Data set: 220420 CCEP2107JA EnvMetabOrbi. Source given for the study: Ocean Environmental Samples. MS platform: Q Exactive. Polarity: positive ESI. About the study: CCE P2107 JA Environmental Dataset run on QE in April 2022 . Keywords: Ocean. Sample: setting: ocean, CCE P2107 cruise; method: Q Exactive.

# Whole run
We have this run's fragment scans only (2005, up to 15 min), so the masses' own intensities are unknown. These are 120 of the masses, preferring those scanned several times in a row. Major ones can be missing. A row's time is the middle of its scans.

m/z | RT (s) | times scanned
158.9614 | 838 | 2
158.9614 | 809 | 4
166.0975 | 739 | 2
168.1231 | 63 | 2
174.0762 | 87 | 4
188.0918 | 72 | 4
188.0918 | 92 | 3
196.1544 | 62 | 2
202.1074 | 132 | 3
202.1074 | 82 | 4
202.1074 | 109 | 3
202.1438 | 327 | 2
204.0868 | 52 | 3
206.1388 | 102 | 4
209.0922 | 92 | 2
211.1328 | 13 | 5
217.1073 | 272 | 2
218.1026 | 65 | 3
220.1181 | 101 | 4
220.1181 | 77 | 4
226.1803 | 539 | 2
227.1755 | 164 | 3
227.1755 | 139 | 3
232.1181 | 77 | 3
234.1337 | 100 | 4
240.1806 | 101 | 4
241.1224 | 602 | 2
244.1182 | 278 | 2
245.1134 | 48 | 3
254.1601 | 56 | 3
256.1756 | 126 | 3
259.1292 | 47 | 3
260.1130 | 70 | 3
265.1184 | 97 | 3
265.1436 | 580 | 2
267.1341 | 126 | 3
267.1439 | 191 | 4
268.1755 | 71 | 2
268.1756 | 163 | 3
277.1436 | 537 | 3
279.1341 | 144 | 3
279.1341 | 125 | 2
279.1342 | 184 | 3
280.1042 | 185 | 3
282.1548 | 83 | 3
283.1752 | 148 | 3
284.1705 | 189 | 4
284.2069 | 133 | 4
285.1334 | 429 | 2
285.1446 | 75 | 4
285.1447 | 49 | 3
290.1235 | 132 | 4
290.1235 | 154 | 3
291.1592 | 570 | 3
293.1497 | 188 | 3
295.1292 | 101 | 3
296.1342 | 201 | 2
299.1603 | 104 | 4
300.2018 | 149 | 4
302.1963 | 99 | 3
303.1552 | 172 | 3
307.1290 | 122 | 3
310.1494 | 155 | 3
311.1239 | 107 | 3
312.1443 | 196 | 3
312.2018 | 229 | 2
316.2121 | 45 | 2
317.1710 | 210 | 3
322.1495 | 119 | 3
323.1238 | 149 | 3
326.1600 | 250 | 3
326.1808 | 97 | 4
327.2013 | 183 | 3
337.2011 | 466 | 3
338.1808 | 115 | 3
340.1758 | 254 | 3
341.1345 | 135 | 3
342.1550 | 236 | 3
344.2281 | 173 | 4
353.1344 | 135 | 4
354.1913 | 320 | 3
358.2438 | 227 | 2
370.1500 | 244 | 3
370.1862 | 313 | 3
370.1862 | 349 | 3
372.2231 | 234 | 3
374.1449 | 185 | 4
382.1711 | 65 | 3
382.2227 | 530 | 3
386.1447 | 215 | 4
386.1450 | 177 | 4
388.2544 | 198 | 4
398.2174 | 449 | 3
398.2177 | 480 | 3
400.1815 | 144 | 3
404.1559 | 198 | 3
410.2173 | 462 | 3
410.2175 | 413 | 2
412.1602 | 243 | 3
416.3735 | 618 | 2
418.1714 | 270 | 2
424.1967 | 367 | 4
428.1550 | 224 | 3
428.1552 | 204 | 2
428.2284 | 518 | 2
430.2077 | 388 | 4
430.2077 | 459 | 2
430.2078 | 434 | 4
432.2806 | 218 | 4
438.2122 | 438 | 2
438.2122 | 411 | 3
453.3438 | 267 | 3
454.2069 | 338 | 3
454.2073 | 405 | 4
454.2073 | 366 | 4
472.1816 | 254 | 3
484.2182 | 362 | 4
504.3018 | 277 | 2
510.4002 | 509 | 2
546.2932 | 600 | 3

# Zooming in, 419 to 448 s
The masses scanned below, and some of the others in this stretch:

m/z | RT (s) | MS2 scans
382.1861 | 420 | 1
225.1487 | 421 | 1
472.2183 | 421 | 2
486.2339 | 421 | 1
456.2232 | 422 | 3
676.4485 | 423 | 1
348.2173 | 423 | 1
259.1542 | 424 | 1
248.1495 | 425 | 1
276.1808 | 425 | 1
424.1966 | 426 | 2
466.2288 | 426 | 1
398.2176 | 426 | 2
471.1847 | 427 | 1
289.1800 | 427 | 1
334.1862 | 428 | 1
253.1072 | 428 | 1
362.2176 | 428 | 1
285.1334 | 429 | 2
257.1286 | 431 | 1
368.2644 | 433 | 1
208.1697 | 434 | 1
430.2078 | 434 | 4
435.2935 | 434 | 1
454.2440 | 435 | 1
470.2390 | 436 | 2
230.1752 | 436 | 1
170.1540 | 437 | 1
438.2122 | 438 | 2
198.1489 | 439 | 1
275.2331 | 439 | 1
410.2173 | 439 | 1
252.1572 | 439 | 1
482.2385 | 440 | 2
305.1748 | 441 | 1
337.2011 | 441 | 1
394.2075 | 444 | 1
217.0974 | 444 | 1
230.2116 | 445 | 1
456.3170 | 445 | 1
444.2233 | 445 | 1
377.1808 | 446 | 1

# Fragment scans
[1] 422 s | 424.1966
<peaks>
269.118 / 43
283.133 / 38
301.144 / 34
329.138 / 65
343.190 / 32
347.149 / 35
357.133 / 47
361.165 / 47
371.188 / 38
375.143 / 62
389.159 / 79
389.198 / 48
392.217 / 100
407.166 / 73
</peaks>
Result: Ion C21H30NO8+, likely [M+NH4]+ of C21H26O8; structure open. (p = 0.95).
Peak formulas, by exact mass:
  283.133 = C18H19O3+
  301.144 = C18H21O4+ (loss of C3H9NO4)
  329.138 = C19H21O5+
  347.149 = C19H23O6+ (loss of C2H7NO2)
  357.133 = C20H21O6+
  361.165 = C20H25O6+ (loss of CH5NO2)
  375.143 = C20H23O7+
  389.159 = C21H25O7+ (loss of H2O + NH3)

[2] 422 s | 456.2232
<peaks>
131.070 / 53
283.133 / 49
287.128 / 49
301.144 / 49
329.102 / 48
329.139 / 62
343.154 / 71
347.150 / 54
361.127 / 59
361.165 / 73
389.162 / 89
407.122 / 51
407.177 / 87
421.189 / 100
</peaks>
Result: Ion C22H34NO9+, likely [M+NH4]+ of C22H30O9; structure open.

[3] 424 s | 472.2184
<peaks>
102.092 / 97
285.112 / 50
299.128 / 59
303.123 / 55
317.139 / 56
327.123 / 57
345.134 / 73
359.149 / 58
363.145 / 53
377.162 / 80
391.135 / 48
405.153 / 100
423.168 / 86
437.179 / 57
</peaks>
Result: The ion is C22H34NO10+.

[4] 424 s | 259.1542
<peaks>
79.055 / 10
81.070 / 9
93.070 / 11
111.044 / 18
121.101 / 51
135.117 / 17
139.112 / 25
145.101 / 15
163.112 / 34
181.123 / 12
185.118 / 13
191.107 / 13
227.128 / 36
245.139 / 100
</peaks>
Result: Ion C13H23O5+, likely [M+H]+ of C13H22O5; structure open. (p = 0.96).
Peak formulas, by exact mass:
  79.055 = C6H7+ (loss of C7H16O5)
  81.070 = C6H9+ (loss of C7H14O5)
  93.070 = C7H9+ (loss of C6H14O5)
  111.044 = C6H7O2+ (loss of C7H16O3)
  121.101 = C9H13+ (loss of C4H10O5)
  135.117 = C10H15+ (loss of C3H8O5)
  139.112 = C9H15O+ (loss of C4H8O4)
  145.101 = C11H13+
  163.112 = C11H15O+
  181.123 = C11H17O2+ (loss of C2H6O3)
  185.118 = C10H17O3+ (loss of C3H6O2)
  191.107 = C12H15O2+
  227.128 = C12H19O4+ (loss of CH4O)
  245.139 = C12H21O5+ (loss of CH2)

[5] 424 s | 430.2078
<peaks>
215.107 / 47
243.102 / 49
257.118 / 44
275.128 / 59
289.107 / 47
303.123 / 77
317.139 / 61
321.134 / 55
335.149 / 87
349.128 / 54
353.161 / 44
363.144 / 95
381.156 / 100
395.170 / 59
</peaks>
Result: Ion C20H32NO9+, likely [M+NH4]+ of C20H28O9; structure open. (p = 0.98).
Peak formulas, by exact mass:
  215.107 = C14H15O2+
  303.123 = C17H19O5+
  317.139 = C18H21O5+
  321.134 = C17H21O6+
  335.149 = C18H23O6+
  349.128 = C18H21O7+
  353.161 = C18H25O7+ (loss of C2H7NO2)
  363.144 = C19H23O7+
  395.170 = C20H27O8+ (loss of H2O + NH3)

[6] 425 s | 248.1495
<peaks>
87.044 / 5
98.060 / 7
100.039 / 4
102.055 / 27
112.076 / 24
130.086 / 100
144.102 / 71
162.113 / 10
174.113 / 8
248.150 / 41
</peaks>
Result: The ion is C11H22NO5+. (p = 1.00).
Peak formulas, by exact mass:
  87.044 = C4H7O2+ (loss of C7H15NO3)
  98.060 = C5H8NO+ (loss of C6H14O4)
  102.055 = C4H8NO2+ (loss of C7H14O3)
  112.076 = C6H10NO+ (loss of C5H12O4)
  130.086 = C6H12NO2+ (loss of C5H10O3)
  144.102 = C7H14NO2+ (loss of C4H8O3)
  162.113 = C7H16NO3+ (loss of C4H6O2)
  174.113 = C8H16NO3+ (loss of C3H6O2)
  248.150 = C11H22NO5+ precursor

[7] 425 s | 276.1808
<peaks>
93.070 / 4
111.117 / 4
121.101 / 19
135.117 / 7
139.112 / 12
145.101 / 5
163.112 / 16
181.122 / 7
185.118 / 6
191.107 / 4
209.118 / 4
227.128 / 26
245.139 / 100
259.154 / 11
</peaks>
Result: Appears at about the same time as scan 4, and together they fit one molecule, C13H22O5, as [M+H]+ there and [M+NH4]+ here. So this ion is probably C13H26NO5+.
Peak formulas, by exact mass:
  121.101 = C9H13+
  135.117 = C10H15+
  139.112 = C9H15O+ (loss of C4H11NO4)
  145.101 = C11H13+
  163.112 = C11H15O+
  181.122 = C11H17O2+
  185.118 = C10H17O3+ (loss of C3H9NO2)
  209.118 = C12H17O3+
  227.128 = C12H19O4+
  245.139 = C12H21O5+ (loss of CH5N)
  259.154 = C13H23O5+ (loss of NH3)

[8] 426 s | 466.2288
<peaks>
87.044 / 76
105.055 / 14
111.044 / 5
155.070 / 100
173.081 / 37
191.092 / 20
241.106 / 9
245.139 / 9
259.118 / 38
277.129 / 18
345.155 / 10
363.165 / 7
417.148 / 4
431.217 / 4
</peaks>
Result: Likely CC(O)CC(=O)OC(C)CC(=O)OC(C)CC(=O)OC(C)CC(=O)OC(C)CC(=O)O (C20H32O11, [M+NH4]+). (p = 0.72).
Ranked candidates for C20H32O11 [M+NH4]+:
  CC(O)CC(=O)OC(C)CC(=O)OC(C)CC(=O)OC(C)CC(=O)OC(C)CC(=O)O: 0.72
  something else: 0.28
Peak formulas, by exact mass:
  87.044 = C4H7O2+
  105.055 = C4H9O3+
  111.044 = C6H7O2+
  155.070 = C8H11O3+
  173.081 = C8H13O4+
  191.092 = C8H15O5+
  241.106 = C12H17O5+
  245.139 = C12H21O5+
  259.118 = C12H19O6+
  277.129 = C12H21O7+ (loss of C8H15NO4)
  345.155 = C16H25O8+ (loss of C4H11NO3)
  363.165 = C16H27O9+ (loss of C4H9NO2)

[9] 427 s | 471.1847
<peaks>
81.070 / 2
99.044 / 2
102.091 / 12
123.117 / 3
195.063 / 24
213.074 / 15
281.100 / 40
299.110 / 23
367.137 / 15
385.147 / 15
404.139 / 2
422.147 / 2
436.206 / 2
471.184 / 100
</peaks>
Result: Elutes with scan 8, and together they fit one molecule, C20H32O11, as [M+NH4]+ there and [M+Na]+ here. Likely CC(O)CC(=O)OC(C)CC(=O)OC(C)CC(=O)OC(C)CC(=O)OC(C)CC(=O)O (C20H32O11, [M+Na]+). (p = 0.76).
Ranked candidates for C20H32O11 [M+Na]+:
  CC(O)CC(=O)OC(C)CC(=O)OC(C)CC(=O)OC(C)CC(=O)OC(C)CC(=O)O: 0.76
  something else: 0.24
Peak formulas, by exact mass:
  81.070 = C6H9+
  99.044 = C5H7O2+
  123.117 = C9H15+
  195.063 = C8H12NaO4+
  213.074 = C8H14NaO5+
  281.100 = C12H18NaO6+ (loss of C8H14O5)
  299.110 = C12H20NaO7+ (loss of C8H12O4)
  367.137 = C16H24NaO8+ (loss of C4H8O3)
  385.147 = C16H26NaO9+ (loss of C4H6O2)
  471.184 = C20H32NaO11+ precursor

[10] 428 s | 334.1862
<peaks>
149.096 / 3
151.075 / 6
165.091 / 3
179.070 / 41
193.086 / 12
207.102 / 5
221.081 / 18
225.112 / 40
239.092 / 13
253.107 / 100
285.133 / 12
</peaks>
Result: Ion C15H28NO7+, likely [M+NH4]+ of C15H24O7; structure open. (p = 0.97).
Peak formulas, by exact mass:
  151.075 = C9H11O2+
  179.070 = C10H11O3+
  207.102 = C12H15O3+
  221.081 = C12H13O4+
  225.112 = C12H17O4+
  239.092 = C12H15O5+
  253.107 = C13H17O5+
  285.133 = C14H21O6+

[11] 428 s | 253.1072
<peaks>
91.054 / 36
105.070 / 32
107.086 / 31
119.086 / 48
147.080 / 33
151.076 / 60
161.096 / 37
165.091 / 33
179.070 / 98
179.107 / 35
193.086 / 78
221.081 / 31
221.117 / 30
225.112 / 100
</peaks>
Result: The ion is C13H17O5+. (p = 1.00).
Peak formulas, by exact mass:
  91.054 = C7H7+ (loss of C6H10O5)
  105.070 = C8H9+ (loss of C5H8O5)
  107.086 = C8H11+ (loss of C5H6O5)
  119.086 = C9H11+ (loss of C4H6O5)
  147.080 = C10H11O+ (loss of C3H6O4)
  151.076 = C9H11O2+ (loss of C4H6O3)
  161.096 = C11H13O+ (loss of C2H4O4)
  165.091 = C10H13O2+ (loss of C3H4O3)
  179.070 = C10H11O3+ (loss of C3H6O2)
  179.107 = C11H15O2+ (loss of C2H2O3)
  193.086 = C11H13O3+ (loss of C2H4O2)
  221.081 = C12H13O4+ (loss of CH4O)
  225.112 = C12H17O4+ (loss of CO)

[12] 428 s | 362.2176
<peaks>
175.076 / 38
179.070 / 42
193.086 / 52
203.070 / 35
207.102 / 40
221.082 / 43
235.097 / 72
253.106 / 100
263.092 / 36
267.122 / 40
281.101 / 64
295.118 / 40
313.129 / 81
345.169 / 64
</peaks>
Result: Formula: undetermined. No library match.

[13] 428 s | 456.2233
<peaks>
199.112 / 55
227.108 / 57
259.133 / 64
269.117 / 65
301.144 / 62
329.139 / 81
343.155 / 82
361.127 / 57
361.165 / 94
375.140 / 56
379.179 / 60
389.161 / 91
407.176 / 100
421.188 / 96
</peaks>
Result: Ion C22H34NO9+, likely [M+NH4]+ of C22H30O9; structure open.

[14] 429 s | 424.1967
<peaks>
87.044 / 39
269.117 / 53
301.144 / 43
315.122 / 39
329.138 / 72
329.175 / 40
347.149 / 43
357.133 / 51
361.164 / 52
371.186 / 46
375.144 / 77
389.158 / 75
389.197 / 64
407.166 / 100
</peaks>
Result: Ion C21H30NO8+, likely [M+NH4]+ of C21H26O8; structure open. (p = 0.95).
Peak formulas, by exact mass:
  87.044 = C4H7O2+
  301.144 = C18H21O4+ (loss of C3H9NO4)
  329.138 = C19H21O5+
  329.175 = C20H25O4+ (loss of CH5NO4)
  347.149 = C19H23O6+ (loss of C2H7NO2)
  357.133 = C20H21O6+
  361.164 = C20H25O6+ (loss of CH5NO2)
  375.144 = C20H23O7+

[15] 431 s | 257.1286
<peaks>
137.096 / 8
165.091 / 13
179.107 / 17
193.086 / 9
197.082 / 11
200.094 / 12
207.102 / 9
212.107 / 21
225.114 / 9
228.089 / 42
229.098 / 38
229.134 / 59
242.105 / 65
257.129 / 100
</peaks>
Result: The ion is C15H17N2O2+. (p = 1.00).
Peak formulas, by exact mass:
  137.096 = C9H13O+ (loss of C6H4N2O)
  165.091 = C10H13O2+ (loss of C5H4N2)
  179.107 = C11H15O2+ (loss of C4H2N2)
  200.094 = C12H12N2O+•
  212.107 = C14H14NO+ (loss of CH3NO)
  228.089 = C13H12N2O2+•
  229.098 = C13H13N2O2+ (loss of C2H4)
  229.134 = C14H17N2O+ (loss of CO)
  242.105 = C14H14N2O2+•
  257.129 = C15H17N2O2+ precursor

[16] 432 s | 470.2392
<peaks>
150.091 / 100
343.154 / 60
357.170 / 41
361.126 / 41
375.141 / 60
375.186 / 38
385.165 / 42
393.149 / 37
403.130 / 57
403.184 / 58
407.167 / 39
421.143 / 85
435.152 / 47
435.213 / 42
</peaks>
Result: The ion is C23H36NO9+. Some main peaks are unassigned, so the spectrum may be mixed.

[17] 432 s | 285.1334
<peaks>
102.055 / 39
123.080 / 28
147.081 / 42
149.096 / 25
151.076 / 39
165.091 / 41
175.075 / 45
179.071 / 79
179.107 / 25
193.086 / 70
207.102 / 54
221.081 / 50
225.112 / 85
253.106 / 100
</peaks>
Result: Ion C14H21O6+, likely [M+H]+ of C14H20O6; structure open. (p = 0.96).
Peak formulas, by exact mass:
  123.080 = C8H11O+ (loss of C6H10O5)
  147.081 = C10H11O+ (loss of C4H10O5)
  149.096 = C10H13O+ (loss of C4H8O5)
  151.076 = C9H11O2+ (loss of C5H10O4)
  165.091 = C10H13O2+ (loss of C4H8O4)
  175.075 = C11H11O2+
  179.071 = C10H11O3+ (loss of C4H10O3)
  179.107 = C11H15O2+ (loss of C3H6O4)
  193.086 = C11H13O3+ (loss of C3H8O3)
  207.102 = C12H15O3+ (loss of C2H6O3)
  221.081 = C12H13O4+
  225.112 = C12H17O4+ (loss of C2H4O2)

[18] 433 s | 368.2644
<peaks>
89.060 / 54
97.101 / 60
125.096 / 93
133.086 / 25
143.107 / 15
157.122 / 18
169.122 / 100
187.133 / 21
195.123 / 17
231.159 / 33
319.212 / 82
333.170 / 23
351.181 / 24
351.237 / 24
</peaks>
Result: Ion C17H38NO7+, likely [M+NH4]+ of C17H34O7; structure open. (p = 0.97).
Peak formulas, by exact mass:
  89.060 = C4H9O2+
  97.101 = C7H13+
  125.096 = C8H13O+
  133.086 = C6H13O3+
  143.107 = C8H15O2+
  157.122 = C9H17O2+
  169.122 = C10H17O2+
  187.133 = C10H19O3+
  195.123 = C8H19O5+ (loss of C9H19NO2)
  319.212 = C16H31O6+
  351.237 = C17H35O7+ (loss of NH3)

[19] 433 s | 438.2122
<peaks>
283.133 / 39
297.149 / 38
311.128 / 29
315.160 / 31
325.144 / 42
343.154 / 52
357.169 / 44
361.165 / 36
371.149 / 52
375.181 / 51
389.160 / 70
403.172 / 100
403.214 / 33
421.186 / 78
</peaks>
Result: Ion C22H32NO8+, likely [M+NH4]+ of C22H28O8; structure open. (p = 0.96).
Peak formulas, by exact mass:
  297.149 = C19H21O3+
  311.128 = C19H19O4+
  315.160 = C19H23O4+ (loss of C3H9NO4)
  325.144 = C20H21O4+
  343.154 = C20H23O5+
  357.169 = C21H25O5+
  361.165 = C20H25O6+ (loss of C2H7NO2)
  371.149 = C21H23O6+
  375.181 = C21H27O6+ (loss of CH5NO2)
  389.160 = C21H25O7+
  421.186 = C22H29O8+ (loss of NH3)

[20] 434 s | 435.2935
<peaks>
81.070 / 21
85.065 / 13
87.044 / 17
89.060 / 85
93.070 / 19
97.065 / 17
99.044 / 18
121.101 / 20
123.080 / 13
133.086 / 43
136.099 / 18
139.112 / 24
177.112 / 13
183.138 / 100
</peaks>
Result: Small ions: 139.112 C9H15O+, 133.086 C6H13O3+, 123.080 C8H11O+, 121.101 C9H13+, 99.044 C5H7O2+, 97.065 C6H9O+, 93.070 C7H9+, 89.060 C4H9O2+, 87.044 C4H7O2+, 85.065 C5H9O+, 81.070 C6H9+. Formula: undetermined. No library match.

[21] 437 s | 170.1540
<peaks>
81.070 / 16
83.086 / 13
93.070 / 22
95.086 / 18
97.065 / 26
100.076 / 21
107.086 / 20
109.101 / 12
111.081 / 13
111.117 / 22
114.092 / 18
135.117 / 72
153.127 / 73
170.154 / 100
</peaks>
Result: The ion is C10H20NO+. (p = 1.00).
Peak formulas, by exact mass:
  81.070 = C6H9+ (loss of C4H11NO)
  83.086 = C6H11+ (loss of C4H9NO)
  93.070 = C7H9+
  95.086 = C7H11+ (loss of C3H9NO)
  97.065 = C6H9O+ (loss of C4H11N)
  100.076 = C5H10NO+ (loss of C5H10)
  107.086 = C8H11+
  109.101 = C8H13+ (loss of C2H7NO)
  111.081 = C7H11O+ (loss of C3H9N)
  111.117 = C8H15+ (loss of C2H5NO)
  114.092 = C6H12NO+ (loss of C4H8)
  135.117 = C10H15+ (loss of H2O + NH3)
  153.127 = C10H17O+ (loss of NH3)
  170.154 = C10H20NO+ precursor

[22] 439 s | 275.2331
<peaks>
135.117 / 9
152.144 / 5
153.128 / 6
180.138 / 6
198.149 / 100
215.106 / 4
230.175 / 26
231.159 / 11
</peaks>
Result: Ion formula probably C14H31N2O3+. (p = 0.67).
Peak formulas, by exact mass:
  135.117 = C10H15+
  180.138 = C11H18NO+
  198.149 = C11H20NO2+
  230.175 = C12H24NO3+ (loss of C2H7N)

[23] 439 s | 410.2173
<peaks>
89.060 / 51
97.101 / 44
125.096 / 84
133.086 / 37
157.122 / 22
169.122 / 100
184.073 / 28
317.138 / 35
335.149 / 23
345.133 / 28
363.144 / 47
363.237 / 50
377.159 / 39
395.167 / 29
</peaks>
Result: Ion formula probably C21H32NO7+. (p = 0.89).
Peak formulas, by exact mass:
  89.060 = C4H9O2+
  97.101 = C7H13+
  125.096 = C8H13O+
  133.086 = C6H13O3+
  157.122 = C9H17O2+
  169.122 = C10H17O2+
  317.138 = C18H21O5+
  335.149 = C18H23O6+ (loss of C3H9NO)

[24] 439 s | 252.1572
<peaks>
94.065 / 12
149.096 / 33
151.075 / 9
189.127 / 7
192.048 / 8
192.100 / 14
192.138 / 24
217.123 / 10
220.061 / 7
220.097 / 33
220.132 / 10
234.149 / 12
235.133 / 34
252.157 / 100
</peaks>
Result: Ion C12H23NNaO3+, likely [M+Na]+ of C12H23NO3; structure open. (p = 0.93). Class: Fatty Acyls. Another ion of the same compound would help confirm this.
Peak formulas, by exact mass:
  94.065 = C6H8N+
  149.096 = C10H13O+
  151.075 = C9H11O2+
  192.100 = C9H15NNaO2+ (loss of C3H8O)
  192.138 = C12H18NO+
  220.132 = C11H19NNaO2+ (loss of CH4O)
  252.157 = C12H23NNaO3+ precursor

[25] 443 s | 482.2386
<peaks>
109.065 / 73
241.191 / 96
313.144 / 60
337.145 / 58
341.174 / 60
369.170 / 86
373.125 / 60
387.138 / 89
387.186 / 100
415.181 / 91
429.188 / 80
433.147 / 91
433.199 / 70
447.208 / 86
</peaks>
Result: Ion C24H36NO9+, likely [M+NH4]+ of C24H32O9; structure open.

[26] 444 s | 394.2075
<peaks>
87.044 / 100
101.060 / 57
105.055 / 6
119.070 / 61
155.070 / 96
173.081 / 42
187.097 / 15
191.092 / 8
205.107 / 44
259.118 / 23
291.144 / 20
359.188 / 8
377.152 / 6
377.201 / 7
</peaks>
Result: Ion C17H32NO9+, likely [M+NH4]+ of C17H28O9; structure open. (p = 1.00).
Peak formulas, by exact mass:
  87.044 = C4H7O2+
  101.060 = C5H9O2+
  105.055 = C4H9O3+
  119.070 = C5H11O3+
  155.070 = C8H11O3+
  173.081 = C8H13O4+
  187.097 = C9H15O4+
  191.092 = C8H15O5+
  205.107 = C9H17O5+ (loss of C8H15NO4)
  259.118 = C12H19O6+ (loss of C5H13NO3)
  291.144 = C13H23O7+ (loss of C4H9NO2)

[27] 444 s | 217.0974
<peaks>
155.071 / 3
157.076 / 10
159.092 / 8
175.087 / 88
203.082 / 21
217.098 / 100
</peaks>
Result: Ion C12H13N2O2+, likely [M+H]+ of C12H12N2O2; structure open. (p = 0.99).
Peak formulas, by exact mass:
  157.076 = C10H9N2+ (loss of C2H4O2)
  159.092 = C10H11N2+ (loss of C2H2O2)
  175.087 = C10H11N2O+ (loss of C2H2O)
  203.082 = C11H11N2O2+ (loss of CH2)
  217.098 = C12H13N2O2+ precursor

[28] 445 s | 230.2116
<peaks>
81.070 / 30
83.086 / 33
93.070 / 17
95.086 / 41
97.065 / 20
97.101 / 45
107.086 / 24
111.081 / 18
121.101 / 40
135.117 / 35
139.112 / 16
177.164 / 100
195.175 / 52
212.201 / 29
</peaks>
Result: The ion is C13H28NO2+. (p = 0.99).
Peak formulas, by exact mass:
  81.070 = C6H9+
  83.086 = C6H11+ (loss of C7H17NO2)
  93.070 = C7H9+
  95.086 = C7H11+
  97.065 = C6H9O+
  97.101 = C7H13+ (loss of C6H15NO2)
  107.086 = C8H11+
  111.081 = C7H11O+
  121.101 = C9H13+
  135.117 = C10H15+
  177.164 = C13H21+ (loss of 2 H2O + NH3)
  195.175 = C13H23O+ (loss of H2O + NH3)
  212.201 = C13H26NO+ (loss of H2O)

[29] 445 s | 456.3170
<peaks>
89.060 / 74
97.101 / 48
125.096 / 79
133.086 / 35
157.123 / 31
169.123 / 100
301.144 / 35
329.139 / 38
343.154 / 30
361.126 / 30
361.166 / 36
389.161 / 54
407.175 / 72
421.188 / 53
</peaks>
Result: Small ions: 169.123 C10H17O2+, 157.123 C9H17O2+, 133.086 C6H13O3+, 125.096 C8H13O+, 97.101 C7H13+, 89.060 C4H9O2+. Formula: undetermined. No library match.

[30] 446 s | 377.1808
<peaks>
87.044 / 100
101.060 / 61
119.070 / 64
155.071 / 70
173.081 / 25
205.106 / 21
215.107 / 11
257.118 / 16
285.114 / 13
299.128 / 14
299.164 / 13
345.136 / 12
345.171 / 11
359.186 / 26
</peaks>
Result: Elutes with scan 26, and together they fit one molecule, C17H28O9, as [M+NH4]+ there and [M+H]+ here. So this ion is probably C17H29O9+.
Peak formulas, by exact mass:
  87.044 = C4H7O2+
  101.060 = C5H9O2+
  119.070 = C5H11O3+
  155.071 = C8H11O3+
  173.081 = C8H13O4+
  205.106 = C9H17O5+ (loss of C8H12O4)
  215.107 = C14H15O2+
  257.118 = C16H17O3+

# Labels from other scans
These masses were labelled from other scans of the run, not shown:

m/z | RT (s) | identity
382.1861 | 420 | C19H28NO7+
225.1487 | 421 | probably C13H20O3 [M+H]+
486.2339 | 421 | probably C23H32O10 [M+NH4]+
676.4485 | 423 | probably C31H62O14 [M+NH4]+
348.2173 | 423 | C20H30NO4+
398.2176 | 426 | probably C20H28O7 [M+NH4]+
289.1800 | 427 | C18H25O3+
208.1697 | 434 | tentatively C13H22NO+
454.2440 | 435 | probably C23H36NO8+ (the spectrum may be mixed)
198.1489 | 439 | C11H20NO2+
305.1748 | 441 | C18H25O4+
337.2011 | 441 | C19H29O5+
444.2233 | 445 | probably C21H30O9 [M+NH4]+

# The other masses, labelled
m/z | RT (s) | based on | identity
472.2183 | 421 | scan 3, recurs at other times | probably C22H34NO10+ (perhaps background, or a peak's tail)
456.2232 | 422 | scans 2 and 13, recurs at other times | probably C22H30O9 [M+NH4]+ (perhaps background, or a peak's tail)
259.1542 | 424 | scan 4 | probably C13H22O5 [M+H]+
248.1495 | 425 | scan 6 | C11H22NO5+
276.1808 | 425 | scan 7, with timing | probably [M+NH4]+ of the molecule that gives 259.1542 (C13H22O5)
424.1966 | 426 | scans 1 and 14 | probably C21H26O8 [M+NH4]+
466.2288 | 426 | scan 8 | likely CC(O)CC(=O)OC(C)CC(=O)OC(C)CC(=O)OC(C)CC(=O)OC(C)CC(=O)O, C20H32O11 [M+NH4]+
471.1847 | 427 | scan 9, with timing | probably [M+Na]+ of the molecule that gives 466.2288 (C20H32O11)
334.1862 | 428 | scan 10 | probably C15H24O7 [M+NH4]+
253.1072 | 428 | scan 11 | C13H17O5+
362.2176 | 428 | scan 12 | unassigned
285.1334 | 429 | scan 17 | probably C14H20O6 [M+H]+
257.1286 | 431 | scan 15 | C15H17N2O2+
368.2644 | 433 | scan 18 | probably C17H34O7 [M+NH4]+
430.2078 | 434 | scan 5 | probably C20H28O9 [M+NH4]+
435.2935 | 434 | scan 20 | unassigned
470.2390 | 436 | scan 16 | probably C23H36NO9+ (the spectrum may be mixed)
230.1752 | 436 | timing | probably [M+H]+ of the molecule that gives 252.1572 (C12H23NO3)
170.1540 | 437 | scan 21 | C10H20NO+
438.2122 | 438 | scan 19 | probably C22H28O8 [M+NH4]+
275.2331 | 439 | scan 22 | tentatively C14H31N2O3+
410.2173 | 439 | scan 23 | tentatively C21H32NO7+
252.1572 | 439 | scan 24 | probably C12H23NO3 [M+Na]+
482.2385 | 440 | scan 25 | probably C24H32O9 [M+NH4]+
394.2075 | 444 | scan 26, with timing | probably [M+NH4]+ of the molecule that gives 377.1808 (C17H28O9)
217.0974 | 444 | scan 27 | probably C12H12N2O2 [M+H]+
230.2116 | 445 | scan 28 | C13H28NO2+
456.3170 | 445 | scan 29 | unassigned
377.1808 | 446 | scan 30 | probably C17H28O9 [M+H]+

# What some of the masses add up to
- At 424 s, 2 masses probably come from one molecule, C13H22O5: 259.1542 [M+H]+ and 276.1808 [M+NH4]+.
- At 426 s, 2 masses probably come from one molecule, likely CC(O)CC(=O)OC(C)CC(=O)OC(C)CC(=O)OC(C)CC(=O)OC(C)CC(=O)O (C20H32O11): 466.2288 [M+NH4]+ and 471.1847 [M+Na]+.
- At 439 s, 2 masses probably come from one molecule, C12H23NO3: 252.1572 [M+Na]+ and 230.1752 [M+H]+.
- At 446 s, 2 masses probably come from one molecule, C17H28O9: 377.1808 [M+H]+ and 394.2075 [M+NH4]+.